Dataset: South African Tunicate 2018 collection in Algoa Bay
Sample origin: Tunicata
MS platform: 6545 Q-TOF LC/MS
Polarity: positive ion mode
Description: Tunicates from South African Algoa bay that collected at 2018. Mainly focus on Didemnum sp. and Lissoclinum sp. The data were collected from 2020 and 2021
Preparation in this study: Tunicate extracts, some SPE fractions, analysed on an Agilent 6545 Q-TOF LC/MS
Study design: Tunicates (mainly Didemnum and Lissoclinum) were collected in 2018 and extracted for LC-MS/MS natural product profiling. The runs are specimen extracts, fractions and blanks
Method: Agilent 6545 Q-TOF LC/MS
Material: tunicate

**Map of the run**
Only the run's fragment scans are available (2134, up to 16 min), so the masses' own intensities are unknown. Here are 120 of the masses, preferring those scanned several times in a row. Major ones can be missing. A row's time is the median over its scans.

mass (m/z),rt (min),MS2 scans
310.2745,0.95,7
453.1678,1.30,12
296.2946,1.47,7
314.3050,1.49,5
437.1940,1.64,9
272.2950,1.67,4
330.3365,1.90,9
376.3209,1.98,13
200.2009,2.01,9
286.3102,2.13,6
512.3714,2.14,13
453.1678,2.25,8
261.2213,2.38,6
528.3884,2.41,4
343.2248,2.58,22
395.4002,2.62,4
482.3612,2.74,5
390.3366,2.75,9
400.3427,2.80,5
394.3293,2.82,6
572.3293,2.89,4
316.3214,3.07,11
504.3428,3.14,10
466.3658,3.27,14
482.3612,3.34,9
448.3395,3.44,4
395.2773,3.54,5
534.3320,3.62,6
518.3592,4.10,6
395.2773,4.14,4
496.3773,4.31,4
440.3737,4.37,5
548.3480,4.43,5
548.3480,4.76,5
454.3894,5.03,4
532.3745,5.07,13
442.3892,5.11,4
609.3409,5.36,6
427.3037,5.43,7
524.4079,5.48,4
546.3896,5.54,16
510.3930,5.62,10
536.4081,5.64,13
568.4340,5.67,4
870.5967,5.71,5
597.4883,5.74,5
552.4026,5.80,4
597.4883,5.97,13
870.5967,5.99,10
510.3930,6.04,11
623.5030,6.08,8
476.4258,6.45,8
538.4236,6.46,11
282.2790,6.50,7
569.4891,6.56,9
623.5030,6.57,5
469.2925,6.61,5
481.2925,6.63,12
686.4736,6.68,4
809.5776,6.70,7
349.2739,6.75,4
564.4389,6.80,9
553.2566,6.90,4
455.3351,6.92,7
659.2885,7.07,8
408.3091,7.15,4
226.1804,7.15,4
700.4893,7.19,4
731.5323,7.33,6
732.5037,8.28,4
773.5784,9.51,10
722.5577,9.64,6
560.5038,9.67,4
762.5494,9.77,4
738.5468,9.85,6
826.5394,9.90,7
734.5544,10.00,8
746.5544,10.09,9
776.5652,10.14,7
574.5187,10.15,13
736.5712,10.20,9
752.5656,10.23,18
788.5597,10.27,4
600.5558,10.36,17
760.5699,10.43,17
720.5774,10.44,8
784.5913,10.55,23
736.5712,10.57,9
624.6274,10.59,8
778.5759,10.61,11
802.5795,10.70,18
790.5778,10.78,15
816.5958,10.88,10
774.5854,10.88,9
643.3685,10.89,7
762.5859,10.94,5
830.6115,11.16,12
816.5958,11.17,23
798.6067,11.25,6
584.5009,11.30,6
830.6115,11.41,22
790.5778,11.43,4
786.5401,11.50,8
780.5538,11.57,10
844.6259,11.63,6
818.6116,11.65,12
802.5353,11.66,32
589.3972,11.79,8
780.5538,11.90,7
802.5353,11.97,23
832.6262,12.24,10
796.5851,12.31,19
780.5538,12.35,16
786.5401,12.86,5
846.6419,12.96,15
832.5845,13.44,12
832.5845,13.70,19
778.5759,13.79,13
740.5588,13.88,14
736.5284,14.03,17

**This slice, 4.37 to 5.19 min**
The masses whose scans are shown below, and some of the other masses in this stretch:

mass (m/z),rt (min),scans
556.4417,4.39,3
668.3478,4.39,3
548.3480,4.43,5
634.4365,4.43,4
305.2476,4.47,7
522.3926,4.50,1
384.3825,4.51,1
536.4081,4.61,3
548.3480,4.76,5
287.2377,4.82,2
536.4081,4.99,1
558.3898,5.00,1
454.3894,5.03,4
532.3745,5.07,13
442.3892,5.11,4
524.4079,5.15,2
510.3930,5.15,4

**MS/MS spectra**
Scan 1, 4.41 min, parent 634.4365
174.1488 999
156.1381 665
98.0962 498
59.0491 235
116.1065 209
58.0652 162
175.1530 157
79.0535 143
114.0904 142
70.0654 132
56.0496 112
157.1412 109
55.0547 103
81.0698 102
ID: Small ions: 98.0962 C6H12N+, 79.0535 C6H7+, 70.0654 C4H8N+, 59.0491 C3H7O+, 58.0652 C3H8N+.

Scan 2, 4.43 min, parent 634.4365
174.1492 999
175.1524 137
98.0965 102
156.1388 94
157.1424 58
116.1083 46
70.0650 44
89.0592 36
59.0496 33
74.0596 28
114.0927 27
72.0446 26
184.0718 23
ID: Small ions: 174.1492 C9H20NO2+, 156.1388 C9H18NO+, 98.0965 C6H12N+.

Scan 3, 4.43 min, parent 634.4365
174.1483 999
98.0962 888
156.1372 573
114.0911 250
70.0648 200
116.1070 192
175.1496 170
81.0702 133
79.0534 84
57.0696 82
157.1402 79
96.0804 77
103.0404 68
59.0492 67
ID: Small ions: 116.1070 C6H14NO+, 98.0962 C6H12N+, 81.0702 C6H9+, 79.0534 C6H7+, 70.0648 C4H8N+.

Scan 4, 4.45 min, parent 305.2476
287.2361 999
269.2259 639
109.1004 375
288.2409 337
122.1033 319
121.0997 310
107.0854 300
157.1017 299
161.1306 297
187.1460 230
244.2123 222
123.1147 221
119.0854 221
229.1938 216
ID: Assigned ions: 287.2361 C20H31O+, 269.2259 C20H29+, 109.1004 C8H13+. Composition C20H33O2+; not identified further. (p = 1.00).
Structure candidates for C20H32O2 [M+H]+, most likely first: Drostanolone, CC1CC2(C)C(CCC3C4CCC(O)C4(C)CCC32)CC1=O 0.10 | mestanolone, CC12CCC(=O)CC1CCC1C2CCC2(C)C1CCC2(C)O 0.05 | not listed 0.85

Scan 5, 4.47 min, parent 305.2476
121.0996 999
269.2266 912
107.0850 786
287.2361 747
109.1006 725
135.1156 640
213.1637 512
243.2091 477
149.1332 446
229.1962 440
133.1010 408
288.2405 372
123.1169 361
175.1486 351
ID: Assigned product ions: 269.2266 C20H29+, 107.0850 C8H11+. Composition C20H33O2+; not identified further. (p = 1.00)

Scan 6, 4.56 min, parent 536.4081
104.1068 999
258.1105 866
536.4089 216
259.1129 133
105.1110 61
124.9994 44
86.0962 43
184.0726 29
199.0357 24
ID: Peaks explained: 258.1105 C8H21NO6P+, 124.9994 C2H6O4P+, 104.1068 C5H14NO+. Composition C28H59NO6P+; not identified further. (p = 0.92) Likely class: Glycerophospholipids.

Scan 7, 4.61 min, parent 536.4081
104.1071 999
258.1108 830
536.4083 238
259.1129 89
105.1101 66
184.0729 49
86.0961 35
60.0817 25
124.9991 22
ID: Fragments: 258.1108 C8H21NO6P+, 104.1071 C5H14NO+. Likely the lipid LPC O-20:1 (C28H58NO6P, [M+H]+). (p = 0.78)

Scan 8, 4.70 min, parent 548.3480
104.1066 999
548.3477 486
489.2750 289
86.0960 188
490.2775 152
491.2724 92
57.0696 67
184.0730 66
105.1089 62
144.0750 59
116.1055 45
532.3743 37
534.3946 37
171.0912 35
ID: Tentative composition C26H56KNO6P+. Another ion of the same compound would help confirm this. (p = 0.76)

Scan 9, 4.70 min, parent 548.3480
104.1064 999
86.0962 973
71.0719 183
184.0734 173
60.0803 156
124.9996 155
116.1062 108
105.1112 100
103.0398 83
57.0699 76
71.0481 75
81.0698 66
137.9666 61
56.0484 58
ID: Tentatively the lipid PC O-18:0 (C26H56NO6P, [M+K]+). Another ion of the same compound would help confirm this. (p = 0.72)

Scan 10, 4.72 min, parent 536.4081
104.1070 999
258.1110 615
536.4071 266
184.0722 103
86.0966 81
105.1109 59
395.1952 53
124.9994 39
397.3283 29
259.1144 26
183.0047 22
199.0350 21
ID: Fragments: 104.1070 C5H14NO+, 86.0966 C5H12N+. Likely the lipid LPC O-20:1 (C28H58NO6P, [M+H]+). (p = 0.79)

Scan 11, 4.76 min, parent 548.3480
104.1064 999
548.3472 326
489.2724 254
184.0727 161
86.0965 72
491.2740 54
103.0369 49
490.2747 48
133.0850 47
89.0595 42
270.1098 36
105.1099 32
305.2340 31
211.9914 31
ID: Likely formula C26H56NO6P ([M+K]+, ion C26H56KNO6P+). Another ion of the same compound would help confirm this. (p = 0.72)

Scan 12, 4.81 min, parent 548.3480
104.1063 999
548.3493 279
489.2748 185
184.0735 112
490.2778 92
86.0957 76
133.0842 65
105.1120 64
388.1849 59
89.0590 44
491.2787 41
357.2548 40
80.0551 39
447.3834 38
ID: Tentative composition C26H56KNO6P+. Another ion of the same compound would help confirm this. (p = 0.61)

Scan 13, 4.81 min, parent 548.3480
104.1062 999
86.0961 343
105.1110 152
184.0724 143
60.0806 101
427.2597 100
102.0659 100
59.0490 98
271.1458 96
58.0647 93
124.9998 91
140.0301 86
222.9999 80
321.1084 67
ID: Small ions: 104.1062 C5H14NO+, 102.0659 C3H8N3O+, 86.0961 C5H12N+, 60.0806 C3H10N+, 59.0490 C3H7O+.

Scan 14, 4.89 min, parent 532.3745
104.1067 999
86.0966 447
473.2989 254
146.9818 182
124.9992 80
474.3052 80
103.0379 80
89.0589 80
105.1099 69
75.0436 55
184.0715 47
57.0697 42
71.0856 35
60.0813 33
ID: Assigned product ions: 473.2989 C23H47NaO6P+, 104.1067 C5H14NO+, 86.0966 C5H12N+. C26H56NO6P, [M+Na]+: LPC O-18:0 or an isomer (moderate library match).

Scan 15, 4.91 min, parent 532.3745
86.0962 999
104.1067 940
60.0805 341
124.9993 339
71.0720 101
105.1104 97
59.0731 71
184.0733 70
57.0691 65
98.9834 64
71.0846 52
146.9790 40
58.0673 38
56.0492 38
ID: Likely the lipid LPC O-18:0 (C26H56NO6P, [M+Na]+). (p = 0.73)

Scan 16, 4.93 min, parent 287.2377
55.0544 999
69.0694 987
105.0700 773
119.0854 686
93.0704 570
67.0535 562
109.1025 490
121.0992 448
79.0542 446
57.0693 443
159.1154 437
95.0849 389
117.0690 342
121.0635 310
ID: Composition C20H31O+; not identified further. (p = 0.99)

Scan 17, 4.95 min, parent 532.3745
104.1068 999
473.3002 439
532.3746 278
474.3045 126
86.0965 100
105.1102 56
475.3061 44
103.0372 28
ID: Fragment formulas: 473.3002 C23H47NaO6P+, 104.1068 C5H14NO+, 86.0965 C5H12N+. Lipid LPC O-18:0 (C26H56NO6P, [M+Na]+), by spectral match.

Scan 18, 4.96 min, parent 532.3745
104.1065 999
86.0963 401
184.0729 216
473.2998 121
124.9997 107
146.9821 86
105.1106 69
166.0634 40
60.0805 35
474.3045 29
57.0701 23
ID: Assigned product ions: 473.2998 C23H47NaO6P+, 104.1065 C5H14NO+, 86.0963 C5H12N+. [M+Na]+ of C26H56NO6P. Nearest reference: LPC O-18:0; the fit is partial.

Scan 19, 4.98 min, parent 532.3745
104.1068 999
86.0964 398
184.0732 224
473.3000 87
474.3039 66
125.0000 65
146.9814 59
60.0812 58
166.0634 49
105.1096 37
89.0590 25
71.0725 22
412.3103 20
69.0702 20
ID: Fragments: 473.3000 C23H47NaO6P+, 146.9814 C2H5NaO4P+, 104.1068 C5H14NO+, 86.0964 C5H12N+, 60.0812 C3H10N+. [M+Na]+ of C26H56NO6P. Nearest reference: LPC O-18:0; the fit is partial. The spectrum gives chain length, not branching or attachment site.

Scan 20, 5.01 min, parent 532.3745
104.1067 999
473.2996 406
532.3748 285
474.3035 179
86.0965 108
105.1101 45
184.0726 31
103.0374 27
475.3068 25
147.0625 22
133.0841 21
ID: The precursor loses C3H9N (trimethylamine) to 473.2996. Diagnostic: 104.1067 choline. [M+Na]+ of LPC O-18:0, C26H56NO6P; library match, given at the level the spectrum supports. Branching and the place of the chain on the backbone are not determined. Class: ether lysophosphatidylcholine.

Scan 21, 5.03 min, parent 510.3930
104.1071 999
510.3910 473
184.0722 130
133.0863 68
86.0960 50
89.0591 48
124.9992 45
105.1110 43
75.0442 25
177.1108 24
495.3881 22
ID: Assigned product ions: 124.9992 C2H6O4P+, 104.1071 C5H14NO+, 86.0960 C5H12N+, 75.0442 C3H7O2+. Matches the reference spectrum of LPC O-18:0: C26H56NO6P, ion [M+H]+. Belongs to ether lysophosphatidylcholine.

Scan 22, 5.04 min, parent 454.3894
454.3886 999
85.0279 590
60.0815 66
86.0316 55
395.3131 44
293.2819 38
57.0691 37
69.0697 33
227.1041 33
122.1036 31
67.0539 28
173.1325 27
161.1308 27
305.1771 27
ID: Assigned product ions: 85.0279 C4H5O2+, 60.0815 C3H10N+. Lipid: CAR 20:1 (C27H51NO4, [M+H]+).

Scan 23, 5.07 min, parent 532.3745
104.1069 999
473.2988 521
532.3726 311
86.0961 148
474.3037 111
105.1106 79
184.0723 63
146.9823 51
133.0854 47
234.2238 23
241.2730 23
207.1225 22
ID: Neutral losses: C3H9N (trimethylamine) to 473.2988. Marker ions: 104.1069 choline. LPC O-18:0, C26H56NO6P, [M+Na]+ (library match).

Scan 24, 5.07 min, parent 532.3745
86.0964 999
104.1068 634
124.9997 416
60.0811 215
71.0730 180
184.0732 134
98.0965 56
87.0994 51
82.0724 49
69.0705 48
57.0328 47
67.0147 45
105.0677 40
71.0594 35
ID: Peaks explained: 104.1068 C5H14NO+, 86.0964 C5H12N+. Likely the lipid LPC O-18:0 (C26H56NO6P, [M+Na]+). (p = 0.72)

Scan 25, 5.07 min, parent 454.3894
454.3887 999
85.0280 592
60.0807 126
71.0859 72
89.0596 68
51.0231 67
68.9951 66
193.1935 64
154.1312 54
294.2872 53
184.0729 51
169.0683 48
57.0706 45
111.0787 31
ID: Fragment formulas: 85.0280 C4H5O2+, 71.0859 C5H11+, 60.0807 C3H10N+, 57.0706 C4H9+, 51.0231 C4H3+. Composition C27H52NO4+; not identified further. (p = 0.97) Likely class: Fatty Acyls.

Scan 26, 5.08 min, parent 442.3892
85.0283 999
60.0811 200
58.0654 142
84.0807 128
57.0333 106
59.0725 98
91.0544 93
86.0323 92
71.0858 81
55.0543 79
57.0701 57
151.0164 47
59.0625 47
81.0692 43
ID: Likely the lipid CAR 19:0 (C26H51NO4, [M+H]+). This scan alone may not settle the call. (p = 0.70)

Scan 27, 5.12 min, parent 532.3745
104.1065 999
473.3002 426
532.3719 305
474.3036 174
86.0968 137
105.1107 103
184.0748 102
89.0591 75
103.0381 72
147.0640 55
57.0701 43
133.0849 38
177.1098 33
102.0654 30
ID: The precursor loses C3H9N (trimethylamine) to 473.3002. Diagnostic: 104.1065 choline. [M+Na]+ of C26H56NO6P. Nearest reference: LPC O-18:0; the fit is partial. Compound class: ether lysophosphatidylcholine.

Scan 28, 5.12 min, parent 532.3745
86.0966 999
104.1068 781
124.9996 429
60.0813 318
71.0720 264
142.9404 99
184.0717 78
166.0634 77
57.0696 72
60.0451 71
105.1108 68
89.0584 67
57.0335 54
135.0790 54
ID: Likely the lipid LPC O-18:0 (C26H56NO6P, [M+Na]+). (p = 0.72)

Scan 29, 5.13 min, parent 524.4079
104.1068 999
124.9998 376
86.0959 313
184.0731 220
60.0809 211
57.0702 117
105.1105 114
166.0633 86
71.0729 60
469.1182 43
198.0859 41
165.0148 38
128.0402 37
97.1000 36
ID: Likely formula C27H58NO6P ([M+H]+, ion C27H59NO6P+). (p = 0.85) Likely class: Glycerophospholipids.

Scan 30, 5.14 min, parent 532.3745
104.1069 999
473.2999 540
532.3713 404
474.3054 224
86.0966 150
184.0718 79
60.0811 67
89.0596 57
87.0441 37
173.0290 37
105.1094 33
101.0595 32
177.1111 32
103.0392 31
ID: Peaks explained: 473.2999 C23H47NaO6P+, 104.1069 C5H14NO+, 86.0966 C5H12N+, 60.0811 C3H10N+. C26H56NO6P, [M+Na]+: LPC O-18:0 or an isomer (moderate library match).

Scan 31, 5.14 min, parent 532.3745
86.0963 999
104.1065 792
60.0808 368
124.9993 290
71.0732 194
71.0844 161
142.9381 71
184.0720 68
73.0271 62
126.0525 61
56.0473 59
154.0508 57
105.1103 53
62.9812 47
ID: Fragment formulas: 104.1065 C5H14NO+, 86.0963 C5H12N+. Likely the lipid LPC O-18:0 (C26H56NO6P, [M+Na]+). (p = 0.72)

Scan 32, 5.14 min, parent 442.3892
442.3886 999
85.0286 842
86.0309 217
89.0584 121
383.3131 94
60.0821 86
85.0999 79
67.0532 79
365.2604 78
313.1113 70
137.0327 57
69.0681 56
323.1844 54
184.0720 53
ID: Peaks explained: 85.0286 C4H5O2+, 67.0532 C5H7+. Fragments are those of a acylcarnitine. Mass fits CAR 19:0, C26H51NO4, as [M+H]+.

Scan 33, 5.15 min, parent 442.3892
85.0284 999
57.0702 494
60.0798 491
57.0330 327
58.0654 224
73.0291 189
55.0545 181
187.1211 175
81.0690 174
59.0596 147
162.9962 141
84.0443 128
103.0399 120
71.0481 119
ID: Fragment formulas: 85.0284 C4H5O2+, 60.0798 C3H10N+, 57.0702 C4H9+, 57.0330 C3H5O+. Likely the lipid CAR 19:0 (C26H51NO4, [M+H]+). (p = 0.75)

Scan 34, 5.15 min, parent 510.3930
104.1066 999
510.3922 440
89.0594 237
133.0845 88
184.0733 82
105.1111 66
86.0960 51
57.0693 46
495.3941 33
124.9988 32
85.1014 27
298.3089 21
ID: Fragment formulas: 104.1066 C5H14NO+, 86.0960 C5H12N+, 57.0693 C4H9+. Likely formula C26H56NO6P ([M+H]+, ion C26H57NO6P+). (p = 0.94) Likely class: Glycerophospholipids.

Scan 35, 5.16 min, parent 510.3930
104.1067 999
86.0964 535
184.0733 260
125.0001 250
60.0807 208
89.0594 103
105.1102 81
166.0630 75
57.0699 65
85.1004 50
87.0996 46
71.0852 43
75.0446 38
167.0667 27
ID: Lipid LPC O-18:0 (C26H56NO6P, [M+H]+), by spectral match. Branching and the place of the chain on the backbone are not determined. (ether lysophosphatidylcholine)

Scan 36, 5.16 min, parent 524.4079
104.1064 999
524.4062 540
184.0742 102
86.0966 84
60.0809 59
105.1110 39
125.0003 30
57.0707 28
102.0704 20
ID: Assigned ions: 104.1064 C5H14NO+, 86.0966 C5H12N+, 60.0809 C3H10N+. Composition C27H59NO6P+; not identified further. (p = 1.00) Likely class: Glycerophospholipids.

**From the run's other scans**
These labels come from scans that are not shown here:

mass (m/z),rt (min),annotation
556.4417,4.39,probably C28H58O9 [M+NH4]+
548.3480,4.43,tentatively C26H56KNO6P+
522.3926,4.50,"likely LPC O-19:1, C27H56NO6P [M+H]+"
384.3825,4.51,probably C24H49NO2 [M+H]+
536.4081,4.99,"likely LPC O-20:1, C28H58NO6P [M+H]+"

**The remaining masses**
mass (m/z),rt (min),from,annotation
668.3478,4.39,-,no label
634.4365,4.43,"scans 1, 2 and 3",no label
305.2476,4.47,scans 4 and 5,C20H33O2+
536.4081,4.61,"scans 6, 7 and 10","likely LPC O-20:1, C28H58NO6P [M+H]+"
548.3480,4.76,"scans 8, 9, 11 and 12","tentatively PC O-18:0, C26H56NO6P [M+K]+"
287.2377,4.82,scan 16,C20H31O+
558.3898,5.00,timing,probably [M+Na]+ of the molecule that gives 536.4081 (likely LPC O-20:1)
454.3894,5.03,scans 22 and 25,"CAR 20:1, C27H51NO4 [M+H]+"
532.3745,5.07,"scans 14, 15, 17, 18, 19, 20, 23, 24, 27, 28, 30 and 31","likely LPC O-18:0, C26H56NO6P [M+Na]+"
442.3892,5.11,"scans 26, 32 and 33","likely CAR 19:0, C26H51NO4 [M+H]+"
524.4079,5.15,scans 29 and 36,probably C27H58NO6P [M+H]+
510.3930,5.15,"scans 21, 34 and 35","putatively LPC O-18:0, C26H56NO6P [M+H]+"

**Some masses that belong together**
- At 4.99 min, 2 masses probably come from one molecule, likely LPC O-20:1 (C28H58NO6P): 536.4081 [M+H]+ and 558.3898 [M+Na]+.